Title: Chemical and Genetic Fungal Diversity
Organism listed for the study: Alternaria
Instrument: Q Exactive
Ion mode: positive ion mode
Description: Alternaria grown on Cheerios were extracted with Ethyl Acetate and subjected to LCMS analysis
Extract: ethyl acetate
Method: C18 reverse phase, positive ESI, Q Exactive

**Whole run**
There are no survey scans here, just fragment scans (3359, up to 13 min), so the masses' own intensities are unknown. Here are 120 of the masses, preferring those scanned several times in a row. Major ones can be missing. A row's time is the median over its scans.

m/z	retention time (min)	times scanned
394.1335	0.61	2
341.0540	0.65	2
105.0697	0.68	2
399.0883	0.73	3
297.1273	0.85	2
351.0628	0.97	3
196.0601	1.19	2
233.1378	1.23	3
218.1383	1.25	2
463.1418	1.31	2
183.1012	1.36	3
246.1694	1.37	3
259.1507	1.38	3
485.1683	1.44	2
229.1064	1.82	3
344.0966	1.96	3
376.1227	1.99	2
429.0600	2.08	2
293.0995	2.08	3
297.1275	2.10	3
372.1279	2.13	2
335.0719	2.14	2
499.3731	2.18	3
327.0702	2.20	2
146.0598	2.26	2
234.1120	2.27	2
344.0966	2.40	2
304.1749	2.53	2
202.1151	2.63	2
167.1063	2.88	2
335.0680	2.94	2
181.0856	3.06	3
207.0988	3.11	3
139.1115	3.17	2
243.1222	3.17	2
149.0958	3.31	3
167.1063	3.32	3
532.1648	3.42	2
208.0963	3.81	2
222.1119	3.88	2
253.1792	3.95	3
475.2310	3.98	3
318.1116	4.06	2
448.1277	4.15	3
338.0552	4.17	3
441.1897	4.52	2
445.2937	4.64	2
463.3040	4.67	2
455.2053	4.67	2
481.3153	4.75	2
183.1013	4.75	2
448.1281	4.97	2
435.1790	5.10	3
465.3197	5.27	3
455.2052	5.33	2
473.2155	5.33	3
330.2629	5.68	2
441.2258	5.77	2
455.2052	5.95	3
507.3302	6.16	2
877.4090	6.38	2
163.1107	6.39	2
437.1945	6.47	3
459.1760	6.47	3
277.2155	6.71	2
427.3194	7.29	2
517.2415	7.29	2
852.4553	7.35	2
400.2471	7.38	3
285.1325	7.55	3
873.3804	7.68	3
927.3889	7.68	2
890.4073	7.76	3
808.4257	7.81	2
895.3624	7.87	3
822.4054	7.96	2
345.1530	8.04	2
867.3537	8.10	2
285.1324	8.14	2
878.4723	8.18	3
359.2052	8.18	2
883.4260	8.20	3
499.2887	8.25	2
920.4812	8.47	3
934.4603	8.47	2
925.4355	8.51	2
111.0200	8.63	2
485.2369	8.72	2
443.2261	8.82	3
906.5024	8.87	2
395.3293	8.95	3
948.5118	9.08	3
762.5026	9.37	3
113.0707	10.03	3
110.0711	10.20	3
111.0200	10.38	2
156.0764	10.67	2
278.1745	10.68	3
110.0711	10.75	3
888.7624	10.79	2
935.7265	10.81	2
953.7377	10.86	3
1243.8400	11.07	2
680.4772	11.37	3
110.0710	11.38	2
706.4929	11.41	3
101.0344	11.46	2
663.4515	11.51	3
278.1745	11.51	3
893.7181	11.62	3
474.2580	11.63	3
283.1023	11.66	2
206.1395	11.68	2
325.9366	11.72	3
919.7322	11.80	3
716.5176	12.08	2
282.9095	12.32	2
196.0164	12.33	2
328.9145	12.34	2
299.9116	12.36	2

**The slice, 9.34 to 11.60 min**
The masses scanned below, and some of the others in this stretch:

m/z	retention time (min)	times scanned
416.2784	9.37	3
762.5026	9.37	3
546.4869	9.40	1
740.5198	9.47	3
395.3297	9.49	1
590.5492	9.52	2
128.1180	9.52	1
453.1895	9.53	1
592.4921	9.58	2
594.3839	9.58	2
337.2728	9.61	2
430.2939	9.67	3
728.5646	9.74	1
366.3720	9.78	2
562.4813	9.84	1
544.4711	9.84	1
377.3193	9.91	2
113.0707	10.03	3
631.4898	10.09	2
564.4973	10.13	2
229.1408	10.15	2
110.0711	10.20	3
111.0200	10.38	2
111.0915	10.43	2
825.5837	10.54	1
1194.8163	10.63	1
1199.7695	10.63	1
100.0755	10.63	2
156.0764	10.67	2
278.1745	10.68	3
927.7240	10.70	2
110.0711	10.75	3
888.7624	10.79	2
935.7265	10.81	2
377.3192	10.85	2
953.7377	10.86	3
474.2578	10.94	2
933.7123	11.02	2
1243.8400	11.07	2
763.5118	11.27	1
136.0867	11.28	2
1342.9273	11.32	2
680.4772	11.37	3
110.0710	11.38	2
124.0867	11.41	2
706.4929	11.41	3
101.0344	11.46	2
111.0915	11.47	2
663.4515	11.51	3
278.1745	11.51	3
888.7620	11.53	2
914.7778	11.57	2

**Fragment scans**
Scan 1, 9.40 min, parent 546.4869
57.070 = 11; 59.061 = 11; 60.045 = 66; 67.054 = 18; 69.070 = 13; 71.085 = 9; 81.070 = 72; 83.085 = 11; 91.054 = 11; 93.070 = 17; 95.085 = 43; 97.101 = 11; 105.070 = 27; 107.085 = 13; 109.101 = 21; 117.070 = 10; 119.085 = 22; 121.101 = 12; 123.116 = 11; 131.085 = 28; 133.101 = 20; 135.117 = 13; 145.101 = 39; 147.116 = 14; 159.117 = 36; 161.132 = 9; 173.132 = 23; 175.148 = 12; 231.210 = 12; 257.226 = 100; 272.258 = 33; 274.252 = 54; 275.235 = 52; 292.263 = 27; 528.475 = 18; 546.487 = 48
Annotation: The ion is C35H64NO3+.
Peak formulas, by exact mass:
  546.487 = precursor
  528.475 = C35H62NO2+ (loss of H2O)
  292.263 = C19H34NO+
  275.235 = C19H31O+
  274.252 = C19H32N+
  272.258 = C16H34NO2+
  257.226 = C19H29+
  231.210 = C17H27+
  175.148 = C13H19+
  173.132 = C13H17+
  161.132 = C12H17+
  159.117 = C12H15+
  147.116 = C11H15+
  145.101 = C11H13+
  135.117 = C10H15+
  133.101 = C10H13+
  131.085 = C10H11+
  123.116 = C9H15+
  121.101 = C9H13+
  119.085 = C9H11+
  117.070 = C9H9+
  109.101 = C8H13+
  107.085 = C8H11+
  105.070 = C8H9+
  97.101 = C7H13+
  95.085 = C7H11+
  93.070 = C7H9+
  91.054 = C7H7+
  83.085 = C6H11+
  81.070 = C6H9+
  71.085 = C5H11+
  69.070 = C5H9+
  67.054 = C5H7+
  60.045 = C2H6NO+
  57.070 = C4H9+

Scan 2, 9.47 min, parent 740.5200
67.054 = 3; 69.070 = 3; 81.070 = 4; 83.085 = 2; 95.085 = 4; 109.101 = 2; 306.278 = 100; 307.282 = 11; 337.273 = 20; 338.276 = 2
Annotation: [M+H]+ of C41H74NO8P: LNAPE 18:2/N-18:2, CCCCCC=CCC=CCCCCCCCC(=O)NCCOP(=O)(O)OCC(O)COC(=O)CCCCCCCC=CCC=CCCCCC, or an isomer much like it. Class: Glycerophospholipids.
Ranked candidates for C41H74NO8P [M+H]+:
  LNAPE 18:2/N-18:2, CCCCCC=CCC=CCCCCCCCC(=O)NCCOP(=O)(O)OCC(O)COC(=O)CCCCCCCC=CCC=CCCCCC (0.46)
  other (0.54)
Peak formulas, by exact mass:
  337.273 = C21H37O3+
  306.278 = C20H36NO+
  95.085 = C7H11+
  81.070 = C6H9+

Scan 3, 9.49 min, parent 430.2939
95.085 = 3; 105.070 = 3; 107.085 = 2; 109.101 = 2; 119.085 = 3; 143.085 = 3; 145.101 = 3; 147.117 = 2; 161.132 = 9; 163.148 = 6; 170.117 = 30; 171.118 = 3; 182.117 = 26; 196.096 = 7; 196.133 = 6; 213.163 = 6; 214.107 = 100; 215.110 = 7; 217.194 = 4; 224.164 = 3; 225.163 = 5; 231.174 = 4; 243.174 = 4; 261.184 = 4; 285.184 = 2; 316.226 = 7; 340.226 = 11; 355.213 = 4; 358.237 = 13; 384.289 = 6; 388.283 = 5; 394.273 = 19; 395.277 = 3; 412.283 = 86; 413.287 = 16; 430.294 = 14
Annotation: C26H39NO4, [M+H]+, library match (level 2). SMILES CCC(C)c1c(O)c(C(=O)C2C3C(C)CC(C)CC3C=CC2C2(C)OC2C)c(O)n1C.
Peak formulas, by exact mass:
  430.294 = precursor
  412.283 = C26H38NO3+ (loss of H2O)
  394.273 = C26H36NO2+ (loss of 2 H2O)
  388.283 = C24H38NO3+ (loss of C2H2O)
  384.289 = C25H38NO2+ (loss of CH2O2)
  358.237 = C22H32NO3+ (piece *C1C=CC2CC(C)CC(C)C2C1C(=O)c1c(O)c(C(C)CC)n(C)c1O)
  340.226 = C22H30NO2+ (loss of C4H10O2)
  316.226 = C20H30NO2+
  285.184 = C19H25O2+
  261.184 = C17H25O2+ (piece *C(=O)C1C2C(C)CC(C)CC2C=CC1C1(C)OC1C)
  243.174 = C17H23O+
  231.174 = C16H23O+
  225.163 = C17H21+
  224.164 = C13H22NO2+
  217.194 = C16H25+
  214.107 = C10H16NO4+
  213.163 = C16H21+
  196.133 = C11H18NO2+
  196.096 = C10H14NO3+ (piece *C(=O)c1c(O)c(C(C)CC)n(C)c1O)
  182.117 = C10H16NO2+
  170.117 = C9H16NO2+ (piece *c1c(O)c(C(C)CC)n(C)c1O)
  163.148 = C12H19+
  161.132 = C12H17+
  147.117 = C11H15+
  145.101 = C11H13+
  143.085 = C11H11+
  119.085 = C9H11+
  109.101 = C8H13+
  107.085 = C8H11+
  105.070 = C8H9+
  95.085 = C7H11+

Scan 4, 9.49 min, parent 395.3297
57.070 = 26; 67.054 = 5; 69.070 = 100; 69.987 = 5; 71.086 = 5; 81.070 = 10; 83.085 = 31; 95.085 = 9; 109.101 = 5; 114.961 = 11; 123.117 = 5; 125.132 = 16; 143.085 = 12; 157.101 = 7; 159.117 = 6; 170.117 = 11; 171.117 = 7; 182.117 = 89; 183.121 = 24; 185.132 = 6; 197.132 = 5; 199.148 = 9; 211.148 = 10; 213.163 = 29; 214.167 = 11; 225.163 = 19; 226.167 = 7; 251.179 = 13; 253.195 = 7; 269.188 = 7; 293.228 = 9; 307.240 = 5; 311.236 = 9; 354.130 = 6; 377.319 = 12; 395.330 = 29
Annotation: The ion is C28H43O+.
Ranked candidates for C28H42O [M+H]+:
  CC(C)C(C)C=CC(C)C1CC=C2C3=C(CCC21C)C1(C)CCC(O)CC1=CC3 (0.31)
  other (0.69)
Peak formulas, by exact mass:
  395.330 = precursor
  377.319 = C28H41+ (loss of H2O)
  311.236 = C22H31O+ (loss of C6H12)
  307.240 = C23H31+ (loss of C5H12O)
  253.195 = C19H25+
  251.179 = C19H23+
  225.163 = C17H21+
  213.163 = C16H21+
  211.148 = C16H19+
  199.148 = C15H19+
  197.132 = C15H17+
  185.132 = C14H17+
  171.117 = C13H15+
  159.117 = C12H15+
  157.101 = C12H13+
  143.085 = C11H11+
  125.132 = C9H17+
  123.117 = C9H15+
  109.101 = C8H13+
  95.085 = C7H11+
  83.085 = C6H11+
  81.070 = C6H9+
  71.086 = C5H11+
  69.070 = C5H9+
  67.054 = C5H7+
  57.070 = C4H9+

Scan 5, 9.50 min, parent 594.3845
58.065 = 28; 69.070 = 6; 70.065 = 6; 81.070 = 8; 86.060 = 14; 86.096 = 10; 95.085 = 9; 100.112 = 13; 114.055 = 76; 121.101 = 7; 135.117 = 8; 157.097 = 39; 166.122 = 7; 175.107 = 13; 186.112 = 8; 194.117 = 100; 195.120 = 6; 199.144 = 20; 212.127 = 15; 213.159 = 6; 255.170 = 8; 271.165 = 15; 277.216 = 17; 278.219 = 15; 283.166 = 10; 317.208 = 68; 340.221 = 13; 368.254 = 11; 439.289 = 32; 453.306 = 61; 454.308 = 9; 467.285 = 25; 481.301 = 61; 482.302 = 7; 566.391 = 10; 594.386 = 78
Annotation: Ion C30H52N5O7+, likely [M+H]+ of C30H51N5O7; structure open. Class: Peptidomimetics.
Ranked candidates for C30H51N5O7 [M+H]+:
  Destruxin B, CCC(C)C1N=C(O)C2CCCN2C(=O)C(CC(C)C)OC(=O)CCN=C(O)C(C)N(C)C(=O)C(C(C)C)N(C)C1=O (0.10)
  Bursaphelocide-B, CCC(C)C1N=C(O)C2CCCN2C(=O)C(C(C)CC)OC(=O)CCN=C(O)C(C)N(C)C(=O)C(C(C)C)N(C)C1=O (0.05)
  other (0.85)
Peak formulas, by exact mass:
  594.386 = precursor
  566.391 = C29H52N5O6+ (loss of CO)
  481.301 = C24H41N4O6+
  467.285 = C23H39N4O6+
  453.306 = C23H41N4O5+
  439.289 = C22H39N4O5+
  368.254 = C19H34N3O4+
  340.221 = C17H30N3O4+
  283.166 = C14H23N2O4+
  277.216 = C18H29O2+
  271.165 = C13H23N2O4+
  255.170 = C13H23N2O3+
  213.159 = C11H21N2O2+
  212.127 = C11H18NO3+
  199.144 = C10H19N2O2+
  194.117 = C11H16NO2+
  186.112 = C9H16NO3+
  175.107 = C7H15N2O3+
  166.122 = C10H16NO+
  157.097 = C7H13N2O2+
  135.117 = C10H15+
  121.101 = C9H13+
  114.055 = C5H8NO2+
  100.112 = C6H14N+
  95.085 = C7H11+
  86.096 = C5H12N+
  86.060 = C4H8NO+
  81.070 = C6H9+
  70.065 = C4H8N+
  69.070 = C5H9+
  58.065 = C3H8N+

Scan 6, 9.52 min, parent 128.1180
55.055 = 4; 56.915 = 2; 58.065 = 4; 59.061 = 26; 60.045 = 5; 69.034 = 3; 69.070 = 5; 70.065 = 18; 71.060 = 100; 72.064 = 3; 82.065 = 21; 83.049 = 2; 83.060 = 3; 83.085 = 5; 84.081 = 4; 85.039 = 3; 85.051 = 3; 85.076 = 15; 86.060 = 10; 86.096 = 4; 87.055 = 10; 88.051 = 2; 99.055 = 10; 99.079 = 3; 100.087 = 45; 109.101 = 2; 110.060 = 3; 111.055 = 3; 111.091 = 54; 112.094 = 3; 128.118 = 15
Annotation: Ion C6H14N3+, likely [M+H]+ of C6H13N3; structure open.
Peak formulas, by exact mass:
  128.118 = precursor
  111.091 = C6H11N2+ (loss of NH3)
  100.087 = C4H10N3+ (loss of C2H4)
  86.096 = C5H12N+ (loss of CH2N2)
  85.076 = C4H9N2+ (loss of C2H5N)
  82.065 = C5H8N+ (loss of CH6N2)
  71.060 = C3H7N2+ (loss of C3H7N)
  70.065 = C4H8N+ (loss of C2H6N2)
  69.070 = C5H9+ (loss of CH5N3)
  59.061 = C2H7N2+ (loss of C4H7N)
  55.055 = C4H7+ (loss of C2H7N3)

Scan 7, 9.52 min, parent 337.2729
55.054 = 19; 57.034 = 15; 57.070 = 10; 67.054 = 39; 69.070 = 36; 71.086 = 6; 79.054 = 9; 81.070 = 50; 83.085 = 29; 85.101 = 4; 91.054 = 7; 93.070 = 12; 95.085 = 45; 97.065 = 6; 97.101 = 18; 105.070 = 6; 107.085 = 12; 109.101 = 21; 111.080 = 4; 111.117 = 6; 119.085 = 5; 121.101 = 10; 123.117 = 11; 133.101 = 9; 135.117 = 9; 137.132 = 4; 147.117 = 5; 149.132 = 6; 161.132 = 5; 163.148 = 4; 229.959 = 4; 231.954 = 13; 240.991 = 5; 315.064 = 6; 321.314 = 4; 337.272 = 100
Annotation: The ion is C21H37O3+. May be an in-source fragment.
Peak formulas, by exact mass:
  337.272 = precursor
  163.148 = C12H19+
  161.132 = C12H17+
  149.132 = C11H17+
  147.117 = C11H15+
  137.132 = C10H17+
  135.117 = C10H15+
  133.101 = C10H13+
  123.117 = C9H15+
  121.101 = C9H13+
  119.085 = C9H11+
  111.117 = C8H15+
  111.080 = C7H11O+
  109.101 = C8H13+
  107.085 = C8H11+
  105.070 = C8H9+
  97.101 = C7H13+
  97.065 = C6H9O+
  95.085 = C7H11+
  93.070 = C7H9+
  91.054 = C7H7+
  85.101 = C6H13+
  83.085 = C6H11+
  81.070 = C6H9+
  79.054 = C6H7+
  71.086 = C5H11+
  69.070 = C5H9+
  67.054 = C5H7+
  57.070 = C4H9+
  57.034 = C3H5O+
  55.054 = C4H7+

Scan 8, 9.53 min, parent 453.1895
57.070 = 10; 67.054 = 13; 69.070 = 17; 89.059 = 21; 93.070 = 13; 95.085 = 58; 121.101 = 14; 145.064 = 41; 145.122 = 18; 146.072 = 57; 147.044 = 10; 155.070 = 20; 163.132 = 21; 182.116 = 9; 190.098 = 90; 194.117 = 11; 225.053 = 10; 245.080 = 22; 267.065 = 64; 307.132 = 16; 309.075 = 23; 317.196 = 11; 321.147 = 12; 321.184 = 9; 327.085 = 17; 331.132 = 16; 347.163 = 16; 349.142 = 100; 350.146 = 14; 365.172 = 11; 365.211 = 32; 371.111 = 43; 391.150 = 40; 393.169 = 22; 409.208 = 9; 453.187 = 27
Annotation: Tentative composition C26H29O7+.
Peak formulas, by exact mass:
  453.187 = precursor
  393.169 = C24H25O5+ (loss of C2H4O2)
  371.111 = C20H19O7+ (loss of C6H10)
  365.211 = C24H29O3+ (loss of C2O4)
  349.142 = C22H21O4+
  347.163 = C23H23O3+
  331.132 = C22H19O3+
  327.085 = C18H15O6+
  321.184 = C22H25O2+
  321.147 = C21H21O3+
  309.075 = C18H13O5+
  307.132 = C20H19O3+
  267.065 = C16H11O4+
  245.080 = C14H13O4+
  225.053 = C14H9O3+
  190.098 = C12H14O2+•
  163.132 = C8H19O3+
  155.070 = C8H11O3+
  147.044 = C9H7O2+
  146.072 = C10H10O+•
  145.122 = C8H17O2+
  145.064 = C10H9O+
  121.101 = C9H13+
  95.085 = C7H11+
  93.070 = C7H9+
  69.070 = C5H9+
  67.054 = C5H7+
  57.070 = C4H9+

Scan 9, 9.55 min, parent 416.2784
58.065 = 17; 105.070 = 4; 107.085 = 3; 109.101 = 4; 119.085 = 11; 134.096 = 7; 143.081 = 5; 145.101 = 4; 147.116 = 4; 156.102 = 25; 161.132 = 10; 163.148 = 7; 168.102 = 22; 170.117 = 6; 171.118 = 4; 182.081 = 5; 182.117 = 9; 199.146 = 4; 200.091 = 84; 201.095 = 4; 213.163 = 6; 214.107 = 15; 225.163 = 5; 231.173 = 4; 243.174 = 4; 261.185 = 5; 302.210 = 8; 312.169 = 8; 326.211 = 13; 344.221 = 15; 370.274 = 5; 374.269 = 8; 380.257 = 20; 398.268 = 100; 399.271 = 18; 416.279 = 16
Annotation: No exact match. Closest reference: a known compound, CCC(C)c1c(O)c(C(=O)C2C3C(C)CC(C)CC3C=CC2C2(C)OC2C)c(O)n1C ([M+H]+ 430.2952), shifted by -14.0157 (-CH2). Likely C25H37NO4, observed as [M+H]+. Probably one CH2 fewer (demethylated form or lower homolog); the site is not known. The link is tentative.
Peak formulas, by exact mass:
  416.279 = precursor
  398.268 = C25H36NO3+ (loss of H2O)
  380.257 = C25H34NO2+ (loss of 2 H2O)
  374.269 = C23H36NO3+ (loss of C2H2O)
  370.274 = C24H36NO2+ (loss of CH2O2)
  344.221 = C21H30NO3+ (loss of C4H8O)
  326.211 = C21H28NO2+ (loss of C4H10O2)
  302.210 = C19H28NO2+
  261.185 = C17H25O2+
  243.174 = C17H23O+
  231.173 = C16H23O+
  225.163 = C17H21+
  214.107 = C10H16NO4+
  213.163 = C16H21+
  200.091 = C9H14NO4+
  182.117 = C10H16NO2+
  182.081 = C9H12NO3+
  170.117 = C9H16NO2+
  168.102 = C9H14NO2+
  163.148 = C12H19+
  161.132 = C12H17+
  156.102 = C8H14NO2+
  147.116 = C11H15+
  145.101 = C11H13+
  119.085 = C9H11+
  109.101 = C8H13+
  107.085 = C8H11+
  105.070 = C8H9+

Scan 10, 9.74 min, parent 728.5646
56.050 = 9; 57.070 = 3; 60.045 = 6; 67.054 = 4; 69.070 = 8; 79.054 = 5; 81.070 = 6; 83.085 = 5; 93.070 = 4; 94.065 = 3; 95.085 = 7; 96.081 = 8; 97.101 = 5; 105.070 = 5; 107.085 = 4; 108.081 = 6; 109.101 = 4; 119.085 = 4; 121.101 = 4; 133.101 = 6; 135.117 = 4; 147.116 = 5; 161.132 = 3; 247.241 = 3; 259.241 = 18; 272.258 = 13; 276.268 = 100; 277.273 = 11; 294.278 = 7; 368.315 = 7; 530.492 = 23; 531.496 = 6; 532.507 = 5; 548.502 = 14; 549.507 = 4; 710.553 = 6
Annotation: Ion C41H78NO9+, likely [M+H]+ of C41H77NO9; structure open. Class: Sphingolipids.
Peak formulas, by exact mass:
  710.553 = C41H76NO8+ (loss of H2O)
  548.502 = C35H66NO3+
  532.507 = C35H66NO2+
  530.492 = C35H64NO2+
  368.315 = C22H42NO3+
  294.278 = C19H36NO+
  276.268 = C19H34N+
  272.258 = C16H34NO2+
  259.241 = C19H31+
  147.116 = C11H15+
  135.117 = C10H15+
  133.101 = C10H13+
  108.081 = C7H10N+
  105.070 = C8H9+
  97.101 = C7H13+
  96.081 = C6H10N+
  95.085 = C7H11+
  83.085 = C6H11+
  81.070 = C6H9+
  79.054 = C6H7+
  69.070 = C5H9+
  60.045 = C2H6NO+
  56.050 = C3H6N+

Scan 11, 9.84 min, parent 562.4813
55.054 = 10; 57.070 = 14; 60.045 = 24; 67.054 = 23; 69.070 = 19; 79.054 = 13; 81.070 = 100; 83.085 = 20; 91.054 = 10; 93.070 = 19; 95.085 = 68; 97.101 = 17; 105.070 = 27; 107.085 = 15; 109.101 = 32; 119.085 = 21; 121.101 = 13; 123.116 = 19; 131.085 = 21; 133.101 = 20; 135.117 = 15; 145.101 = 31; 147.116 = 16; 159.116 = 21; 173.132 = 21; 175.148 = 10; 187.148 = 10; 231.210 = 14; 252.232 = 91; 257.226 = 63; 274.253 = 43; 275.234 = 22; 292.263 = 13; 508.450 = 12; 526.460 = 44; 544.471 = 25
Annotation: A weak lead: Cer 35:4;O3, C35H63NO4, [M+H]+.
Peak formulas, by exact mass:
  544.471 = C35H62NO3+ (loss of H2O)
  526.460 = C35H60NO2+ (loss of 2 H2O)
  508.450 = C35H58NO+ (loss of 3 H2O)
  292.263 = C19H34NO+
  274.253 = C19H32N+
  257.226 = C19H29+
  252.232 = C16H30NO+
  231.210 = C17H27+
  187.148 = C14H19+
  175.148 = C13H19+
  173.132 = C13H17+
  159.116 = C12H15+
  147.116 = C11H15+
  145.101 = C11H13+
  135.117 = C10H15+
  133.101 = C10H13+
  131.085 = C10H11+
  123.116 = C9H15+
  121.101 = C9H13+
  119.085 = C9H11+
  109.101 = C8H13+
  107.085 = C8H11+
  105.070 = C8H9+
  97.101 = C7H13+
  95.085 = C7H11+
  93.070 = C7H9+
  91.054 = C7H7+
  83.085 = C6H11+
  81.070 = C6H9+
  79.054 = C6H7+
  69.070 = C5H9+
  67.054 = C5H7+
  60.045 = C2H6NO+
  57.070 = C4H9+
  55.054 = C4H7+

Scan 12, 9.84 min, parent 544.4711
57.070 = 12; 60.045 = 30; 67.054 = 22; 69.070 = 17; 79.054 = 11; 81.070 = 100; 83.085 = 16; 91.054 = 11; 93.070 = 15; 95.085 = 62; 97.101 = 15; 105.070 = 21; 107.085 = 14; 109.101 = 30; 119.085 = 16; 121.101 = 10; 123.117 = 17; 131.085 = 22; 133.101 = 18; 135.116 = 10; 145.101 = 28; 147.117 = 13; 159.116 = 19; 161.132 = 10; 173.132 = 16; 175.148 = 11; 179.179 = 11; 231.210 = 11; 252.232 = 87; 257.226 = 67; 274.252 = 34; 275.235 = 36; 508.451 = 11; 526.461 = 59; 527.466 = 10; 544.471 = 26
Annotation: Elutes with scan 11, and together they fit one molecule, C35H63NO4, as [M+H]+ there and [M+H-H2O]+ here. That would make the ion C35H62NO3+.
Peak formulas, by exact mass:
  544.471 = precursor
  526.461 = C35H60NO2+ (loss of H2O)
  508.451 = C35H58NO+ (loss of 2 H2O)
  275.235 = C19H31O+
  274.252 = C19H32N+
  257.226 = C19H29+
  252.232 = C16H30NO+
  231.210 = C17H27+
  179.179 = C13H23+
  175.148 = C13H19+
  173.132 = C13H17+
  161.132 = C12H17+
  159.116 = C12H15+
  147.117 = C11H15+
  145.101 = C11H13+
  135.116 = C10H15+
  133.101 = C10H13+
  131.085 = C10H11+
  123.117 = C9H15+
  121.101 = C9H13+
  119.085 = C9H11+
  109.101 = C8H13+
  107.085 = C8H11+
  105.070 = C8H9+
  97.101 = C7H13+
  95.085 = C7H11+
  93.070 = C7H9+
  91.054 = C7H7+
  83.085 = C6H11+
  81.070 = C6H9+
  79.054 = C6H7+
  69.070 = C5H9+
  67.054 = C5H7+
  60.045 = C2H6NO+
  57.070 = C4H9+

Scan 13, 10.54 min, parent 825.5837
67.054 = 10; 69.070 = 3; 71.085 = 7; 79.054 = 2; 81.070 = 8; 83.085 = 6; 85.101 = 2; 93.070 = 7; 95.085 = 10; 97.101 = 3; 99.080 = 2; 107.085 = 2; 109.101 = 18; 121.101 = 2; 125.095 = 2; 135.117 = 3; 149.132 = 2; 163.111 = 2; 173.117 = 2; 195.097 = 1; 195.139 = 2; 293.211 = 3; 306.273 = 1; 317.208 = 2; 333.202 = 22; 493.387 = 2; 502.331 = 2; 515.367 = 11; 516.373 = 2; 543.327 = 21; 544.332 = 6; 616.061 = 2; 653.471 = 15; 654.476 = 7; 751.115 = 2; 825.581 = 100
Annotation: Small ions: 163.111 C11H15O+, 149.132 C11H17+, 135.117 C10H15+, 121.101 C9H13+, 109.101 C8H13+, 107.085 C8H11+, 99.080 C6H11O+, 97.101 C7H13+, 95.085 C7H11+, 93.070 C7H9+, 85.101 C6H13+, 83.085 C6H11+, 81.070 C6H9+, 79.054 C6H7+, 71.085 C5H11+, 69.070 C5H9+, 67.054 C5H7+.

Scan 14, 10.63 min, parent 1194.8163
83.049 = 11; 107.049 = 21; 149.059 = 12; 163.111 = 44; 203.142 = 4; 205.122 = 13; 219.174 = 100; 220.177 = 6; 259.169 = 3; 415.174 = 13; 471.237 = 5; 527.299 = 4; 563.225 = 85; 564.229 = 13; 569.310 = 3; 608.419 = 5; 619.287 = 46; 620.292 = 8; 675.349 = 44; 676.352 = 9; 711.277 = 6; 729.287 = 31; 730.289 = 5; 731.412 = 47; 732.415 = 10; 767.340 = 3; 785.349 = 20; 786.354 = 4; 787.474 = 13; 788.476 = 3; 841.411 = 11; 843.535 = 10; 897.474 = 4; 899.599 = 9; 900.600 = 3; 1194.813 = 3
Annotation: [M+NH4]+ of C73H108O12, probably Antioxidant 1010, CC(C)(C)c1cc(CCC(=O)OCC(COC(=O)CCc2cc(C(C)(C)C)c(O)c(C(C)(C)C)c2)(COC(=O)CCc2cc(C(C)(C)C)c(O)c(C(C)(C)C)c2)COC(=O)CCc2cc(C(C)(C)C)c(O)c(C(C)(C)C)c2)cc(C(C)(C)C)c1O.
Ranked candidates for C73H108O12 [M+NH4]+:
  Antioxidant 1010, CC(C)(C)c1cc(CCC(=O)OCC(COC(=O)CCc2cc(C(C)(C)C)c(O)c(C(C)(C)C)c2)(COC(=O)CCc2cc(C(C)(C)C)c(O)c(C(C)(C)C)c2)COC(=O)CCc2cc(C(C)(C)C)c(O)c(C(C)(C)C)c2)cc(C(C)(C)C)c1O (0.84)
  other (0.16)
Peak formulas, by exact mass:
  1194.813 = precursor
  899.599 = C56H83O9+
  897.474 = C53H69O12+
  841.411 = C49H61O12+
  787.474 = C48H67O9+
  785.349 = C45H53O12+
  731.412 = C44H59O9+
  729.287 = C41H45O12+
  675.349 = C40H51O9+
  471.237 = C27H35O7+
  415.174 = C23H27O7+
  219.174 = C15H23O+ (piece *Cc1cc(C(C)(C)C)c(O)c(C(C)(C)C)c1)
  205.122 = C13H17O2+
  163.111 = C11H15O+
  149.059 = C9H9O2+
  107.049 = C7H7O+ hydroxybenzyl
  83.049 = C5H7O+

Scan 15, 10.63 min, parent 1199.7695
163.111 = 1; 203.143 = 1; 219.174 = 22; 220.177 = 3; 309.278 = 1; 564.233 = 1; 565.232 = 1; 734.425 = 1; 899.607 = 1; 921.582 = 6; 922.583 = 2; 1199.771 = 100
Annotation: Comes out with scan 14, and together they fit one molecule, C73H108O12, as [M+NH4]+ there and [M+Na]+ here. Best structure, with high confidence: Antioxidant 1010, CC(C)(C)c1cc(CCC(=O)OCC(COC(=O)CCc2cc(C(C)(C)C)c(O)c(C(C)(C)C)c2)(COC(=O)CCc2cc(C(C)(C)C)c(O)c(C(C)(C)C)c2)COC(=O)CCc2cc(C(C)(C)C)c(O)c(C(C)(C)C)c2)cc(C(C)(C)C)c1O (C73H108O12, [M+Na]+).
Ranked candidates for C73H108O12 [M+Na]+:
  Antioxidant 1010, CC(C)(C)c1cc(CCC(=O)OCC(COC(=O)CCc2cc(C(C)(C)C)c(O)c(C(C)(C)C)c2)(COC(=O)CCc2cc(C(C)(C)C)c(O)c(C(C)(C)C)c2)COC(=O)CCc2cc(C(C)(C)C)c(O)c(C(C)(C)C)c2)cc(C(C)(C)C)c1O (0.94)
  other (0.06)
Peak formulas, by exact mass:
  1199.771 = precursor
  309.278 = C20H37O2+
  219.174 = C15H23O+ (piece *Cc1cc(C(C)(C)C)c(O)c(C(C)(C)C)c1)
  203.143 = C14H19O+

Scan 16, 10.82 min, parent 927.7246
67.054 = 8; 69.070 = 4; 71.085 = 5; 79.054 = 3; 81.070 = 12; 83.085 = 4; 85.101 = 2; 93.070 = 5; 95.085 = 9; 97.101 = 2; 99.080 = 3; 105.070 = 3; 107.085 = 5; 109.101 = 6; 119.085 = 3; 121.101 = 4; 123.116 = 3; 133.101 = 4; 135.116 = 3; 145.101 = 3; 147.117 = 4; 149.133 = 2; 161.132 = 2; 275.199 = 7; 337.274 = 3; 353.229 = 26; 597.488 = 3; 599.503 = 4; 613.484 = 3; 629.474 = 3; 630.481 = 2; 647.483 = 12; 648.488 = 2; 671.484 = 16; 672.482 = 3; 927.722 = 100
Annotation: Tentative composition C55H100NaO9+.
Peak formulas, by exact mass:
  927.722 = precursor
  671.484 = C39H68NaO7+
  647.483 = C37H68NaO7+
  599.503 = C39H67O4+
  597.488 = C39H65O4+
  353.229 = C18H34NaO5+
  337.274 = C21H37O3+
  275.199 = C18H27O2+
  161.132 = C12H17+
  149.133 = C11H17+
  147.117 = C11H15+
  145.101 = C11H13+
  135.116 = C10H15+
  133.101 = C10H13+
  123.116 = C9H15+
  121.101 = C9H13+
  119.085 = C9H11+
  109.101 = C8H13+
  107.085 = C8H11+
  105.070 = C8H9+
  99.080 = C6H11O+
  97.101 = C7H13+
  95.085 = C7H11+
  93.070 = C7H9+
  85.101 = C6H13+
  83.085 = C6H11+
  81.070 = C6H9+
  79.054 = C6H7+
  71.085 = C5H11+
  69.070 = C5H9+
  67.054 = C5H7+

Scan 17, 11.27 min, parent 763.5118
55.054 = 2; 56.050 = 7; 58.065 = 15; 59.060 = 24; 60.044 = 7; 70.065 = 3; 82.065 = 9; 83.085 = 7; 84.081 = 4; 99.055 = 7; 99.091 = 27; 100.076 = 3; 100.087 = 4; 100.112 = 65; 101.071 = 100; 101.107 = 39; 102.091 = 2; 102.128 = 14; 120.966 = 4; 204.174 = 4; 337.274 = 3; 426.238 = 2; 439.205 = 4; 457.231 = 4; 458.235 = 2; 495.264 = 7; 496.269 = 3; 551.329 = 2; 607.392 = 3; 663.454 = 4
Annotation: Small ions: 102.128 C6H16N+, 101.107 C5H13N2+, 101.071 C4H9N2O+, 100.112 C6H14N+, 99.091 C5H11N2+, 99.055 C4H7N2O+, 83.085 C6H11+, 82.065 C5H8N+, 60.044 C2H6NO+, 59.060 C2H7N2+, 58.065 C3H8N+, 56.050 C3H6N+.

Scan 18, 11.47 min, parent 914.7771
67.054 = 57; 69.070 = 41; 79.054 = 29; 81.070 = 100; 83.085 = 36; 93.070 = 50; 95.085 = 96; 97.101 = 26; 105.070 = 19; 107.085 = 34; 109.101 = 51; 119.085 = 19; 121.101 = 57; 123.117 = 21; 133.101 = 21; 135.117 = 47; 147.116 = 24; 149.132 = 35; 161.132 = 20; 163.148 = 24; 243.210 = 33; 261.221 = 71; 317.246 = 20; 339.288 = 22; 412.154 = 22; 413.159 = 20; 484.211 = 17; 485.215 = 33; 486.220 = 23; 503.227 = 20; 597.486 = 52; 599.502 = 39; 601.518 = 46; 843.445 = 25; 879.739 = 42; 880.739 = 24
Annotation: The ion is C57H104NO7+.
Peak formulas, by exact mass:
  880.739 = C56H98NO6+
  879.739 = C57H99O6+ (loss of H2O + NH3)
  601.518 = C39H69O4+
  599.502 = C39H67O4+
  597.486 = C39H65O4+
  339.288 = C21H39O3+
  317.246 = C21H33O2+
  261.221 = C18H29O+
  243.210 = C18H27+
  163.148 = C12H19+
  161.132 = C12H17+
  149.132 = C11H17+
  147.116 = C11H15+
  135.117 = C10H15+
  133.101 = C10H13+
  123.117 = C9H15+
  121.101 = C9H13+
  119.085 = C9H11+
  109.101 = C8H13+
  107.085 = C8H11+
  105.070 = C8H9+
  97.101 = C7H13+
  95.085 = C7H11+
  93.070 = C7H9+
  83.085 = C6H11+
  81.070 = C6H9+
  79.054 = C6H7+
  69.070 = C5H9+
  67.054 = C5H7+

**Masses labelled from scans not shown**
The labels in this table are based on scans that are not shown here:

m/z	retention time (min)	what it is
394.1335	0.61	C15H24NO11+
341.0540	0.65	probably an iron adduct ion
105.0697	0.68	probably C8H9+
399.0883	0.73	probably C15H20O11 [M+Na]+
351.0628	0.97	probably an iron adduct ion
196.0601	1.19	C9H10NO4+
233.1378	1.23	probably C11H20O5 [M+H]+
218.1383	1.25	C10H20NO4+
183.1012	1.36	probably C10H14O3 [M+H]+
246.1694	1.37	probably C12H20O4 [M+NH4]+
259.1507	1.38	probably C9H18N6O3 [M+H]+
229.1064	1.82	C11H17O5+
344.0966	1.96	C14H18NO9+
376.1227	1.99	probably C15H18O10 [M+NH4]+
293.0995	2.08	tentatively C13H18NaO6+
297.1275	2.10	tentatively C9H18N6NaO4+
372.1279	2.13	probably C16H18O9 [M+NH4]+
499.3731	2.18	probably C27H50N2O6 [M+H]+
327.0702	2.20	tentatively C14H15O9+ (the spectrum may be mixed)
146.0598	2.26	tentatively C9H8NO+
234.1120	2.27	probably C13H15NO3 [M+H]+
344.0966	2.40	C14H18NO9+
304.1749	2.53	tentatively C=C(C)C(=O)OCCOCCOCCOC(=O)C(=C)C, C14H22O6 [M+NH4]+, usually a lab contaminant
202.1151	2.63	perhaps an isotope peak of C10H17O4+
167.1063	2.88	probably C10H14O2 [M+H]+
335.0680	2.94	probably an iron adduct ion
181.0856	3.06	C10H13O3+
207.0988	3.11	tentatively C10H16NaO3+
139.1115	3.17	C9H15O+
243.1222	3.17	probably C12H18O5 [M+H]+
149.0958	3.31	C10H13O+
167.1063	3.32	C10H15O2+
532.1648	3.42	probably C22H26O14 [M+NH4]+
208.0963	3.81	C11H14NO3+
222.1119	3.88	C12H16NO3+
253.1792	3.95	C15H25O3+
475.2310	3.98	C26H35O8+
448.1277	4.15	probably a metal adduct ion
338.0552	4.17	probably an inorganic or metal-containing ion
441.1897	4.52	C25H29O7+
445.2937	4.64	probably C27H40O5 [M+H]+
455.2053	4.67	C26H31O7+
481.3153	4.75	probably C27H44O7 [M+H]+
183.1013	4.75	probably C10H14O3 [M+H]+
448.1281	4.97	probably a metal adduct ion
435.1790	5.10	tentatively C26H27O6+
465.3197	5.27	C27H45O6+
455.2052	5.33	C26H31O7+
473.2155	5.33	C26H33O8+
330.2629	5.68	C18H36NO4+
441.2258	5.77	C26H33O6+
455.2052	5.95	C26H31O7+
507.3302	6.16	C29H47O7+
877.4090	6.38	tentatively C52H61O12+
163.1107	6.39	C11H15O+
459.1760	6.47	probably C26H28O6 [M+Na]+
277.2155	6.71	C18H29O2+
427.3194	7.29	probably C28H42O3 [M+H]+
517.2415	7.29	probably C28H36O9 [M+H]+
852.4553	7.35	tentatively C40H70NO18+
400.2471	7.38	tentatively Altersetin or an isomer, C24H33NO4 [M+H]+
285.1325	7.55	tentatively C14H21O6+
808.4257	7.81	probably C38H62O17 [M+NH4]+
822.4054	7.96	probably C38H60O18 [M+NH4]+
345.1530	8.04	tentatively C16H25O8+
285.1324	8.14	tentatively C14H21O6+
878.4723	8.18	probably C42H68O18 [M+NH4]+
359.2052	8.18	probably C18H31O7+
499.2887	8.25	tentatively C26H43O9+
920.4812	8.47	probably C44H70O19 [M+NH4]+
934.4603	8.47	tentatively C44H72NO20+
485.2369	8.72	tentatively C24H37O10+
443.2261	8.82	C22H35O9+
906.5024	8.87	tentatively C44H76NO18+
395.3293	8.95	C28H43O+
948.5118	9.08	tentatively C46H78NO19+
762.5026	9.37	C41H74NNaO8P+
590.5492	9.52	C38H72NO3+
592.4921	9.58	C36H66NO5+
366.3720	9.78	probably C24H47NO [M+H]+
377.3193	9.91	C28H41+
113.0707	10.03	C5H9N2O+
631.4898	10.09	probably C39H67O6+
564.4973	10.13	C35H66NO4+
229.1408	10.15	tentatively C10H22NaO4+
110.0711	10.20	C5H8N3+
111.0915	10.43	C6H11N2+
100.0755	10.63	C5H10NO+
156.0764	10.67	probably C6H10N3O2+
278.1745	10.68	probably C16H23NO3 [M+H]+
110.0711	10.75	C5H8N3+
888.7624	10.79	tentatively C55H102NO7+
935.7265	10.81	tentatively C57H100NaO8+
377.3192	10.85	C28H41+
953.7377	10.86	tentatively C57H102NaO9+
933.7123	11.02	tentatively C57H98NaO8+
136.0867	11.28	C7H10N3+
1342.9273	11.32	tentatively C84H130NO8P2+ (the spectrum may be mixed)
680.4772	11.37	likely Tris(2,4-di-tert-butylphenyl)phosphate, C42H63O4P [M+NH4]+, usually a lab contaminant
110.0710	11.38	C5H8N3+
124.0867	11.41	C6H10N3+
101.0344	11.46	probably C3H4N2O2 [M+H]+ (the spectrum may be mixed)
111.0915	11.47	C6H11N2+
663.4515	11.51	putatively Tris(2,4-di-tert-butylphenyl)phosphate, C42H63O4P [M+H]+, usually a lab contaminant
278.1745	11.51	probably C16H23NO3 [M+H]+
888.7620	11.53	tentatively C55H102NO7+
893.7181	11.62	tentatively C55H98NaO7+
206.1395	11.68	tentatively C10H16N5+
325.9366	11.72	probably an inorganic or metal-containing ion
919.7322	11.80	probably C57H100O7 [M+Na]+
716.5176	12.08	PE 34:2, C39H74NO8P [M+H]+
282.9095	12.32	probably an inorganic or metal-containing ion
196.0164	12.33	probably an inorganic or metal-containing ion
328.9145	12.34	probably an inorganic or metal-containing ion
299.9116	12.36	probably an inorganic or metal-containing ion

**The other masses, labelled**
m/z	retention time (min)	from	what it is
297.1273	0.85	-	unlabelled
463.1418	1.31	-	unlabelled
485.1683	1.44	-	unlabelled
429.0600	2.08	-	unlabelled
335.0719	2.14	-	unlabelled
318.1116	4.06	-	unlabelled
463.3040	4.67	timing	probably [M+H-H2O]+ of the molecule that gives 481.3153 (C27H44O7)
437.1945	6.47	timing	probably [M+H]+ of the molecule that gives 459.1760 (C26H28O6)
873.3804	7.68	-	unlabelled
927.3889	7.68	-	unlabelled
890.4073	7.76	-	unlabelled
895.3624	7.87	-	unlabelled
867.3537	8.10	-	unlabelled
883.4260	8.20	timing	probably [M+Na]+ of the molecule that gives 878.4723 (C42H68O18)
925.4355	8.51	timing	probably [M+Na]+ of the molecule that gives 920.4812 (C44H70O19)
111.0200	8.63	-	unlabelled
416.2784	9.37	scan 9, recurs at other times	probably C25H37NO4 [M+H]+ (perhaps background, or a peak's tail)
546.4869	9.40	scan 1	C35H64NO3+
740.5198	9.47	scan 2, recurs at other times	LNAPE 18:2/N-18:2 or an isomer, C41H74NO8P [M+H]+ (perhaps background, or a peak's tail)
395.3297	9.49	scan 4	C28H43O+
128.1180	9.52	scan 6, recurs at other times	probably C6H13N3 [M+H]+ (perhaps background, or a peak's tail)
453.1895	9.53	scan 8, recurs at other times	tentatively C26H29O7+ (perhaps background, or a peak's tail)
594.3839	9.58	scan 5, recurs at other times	probably C30H51N5O7 [M+H]+ (perhaps background, or a peak's tail)
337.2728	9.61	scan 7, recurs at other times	C21H37O3+ (perhaps background, or a peak's tail)
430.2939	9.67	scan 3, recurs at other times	putatively CCC(C)c1c(O)c(C(=O)C2C3C(C)CC(C)CC3C=CC2C2(C)OC2C)c(O)n1C, C26H39NO4 [M+H]+ (perhaps background, or a peak's tail)
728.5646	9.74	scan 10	probably C41H77NO9 [M+H]+
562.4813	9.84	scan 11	tentatively Cer 35:4;O3, C35H63NO4 [M+H]+
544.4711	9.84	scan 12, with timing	probably [M+H-H2O]+ of the molecule that gives 562.4813 (tentatively Cer 35:4;O3)
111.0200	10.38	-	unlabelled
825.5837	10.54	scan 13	unlabelled
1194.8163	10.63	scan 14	likely Antioxidant 1010, C73H108O12 [M+NH4]+, usually a lab contaminant
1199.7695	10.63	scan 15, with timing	probably [M+Na]+ of the molecule that gives 1194.8163 (likely Antioxidant 1010), usually a lab contaminant
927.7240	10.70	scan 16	tentatively C55H100NaO9+
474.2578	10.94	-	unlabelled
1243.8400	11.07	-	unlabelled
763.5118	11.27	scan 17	unlabelled
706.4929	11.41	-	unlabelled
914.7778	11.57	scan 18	C57H104NO7+
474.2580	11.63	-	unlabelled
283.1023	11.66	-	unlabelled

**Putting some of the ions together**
- At 4.75 min, 2 masses probably come from one molecule, C27H44O7: 481.3153 [M+H]+ and 463.3040 [M+H-H2O]+.
- At 6.47 min, 2 masses probably come from one molecule, C26H28O6: 459.1760 [M+Na]+ and 437.1945 [M+H]+.
- At 8.18 min, 2 masses probably come from one molecule, C42H68O18: 878.4723 [M+NH4]+ and 883.4260 [M+Na]+.
- At 8.47 min, 2 masses probably come from one molecule, C44H70O19: 920.4812 [M+NH4]+ and 925.4355 [M+Na]+.
- At 9.84 min, 2 masses probably come from one molecule, tentatively Cer 35:4;O3 (C35H63NO4): 562.4813 [M+H]+ and 544.4711 [M+H-H2O]+.
- At 10.63 min, 2 masses probably come from one molecule, likely Antioxidant 1010 (C73H108O12), usually a lab contaminant: 1194.8163 [M+NH4]+ and 1199.7695 [M+Na]+.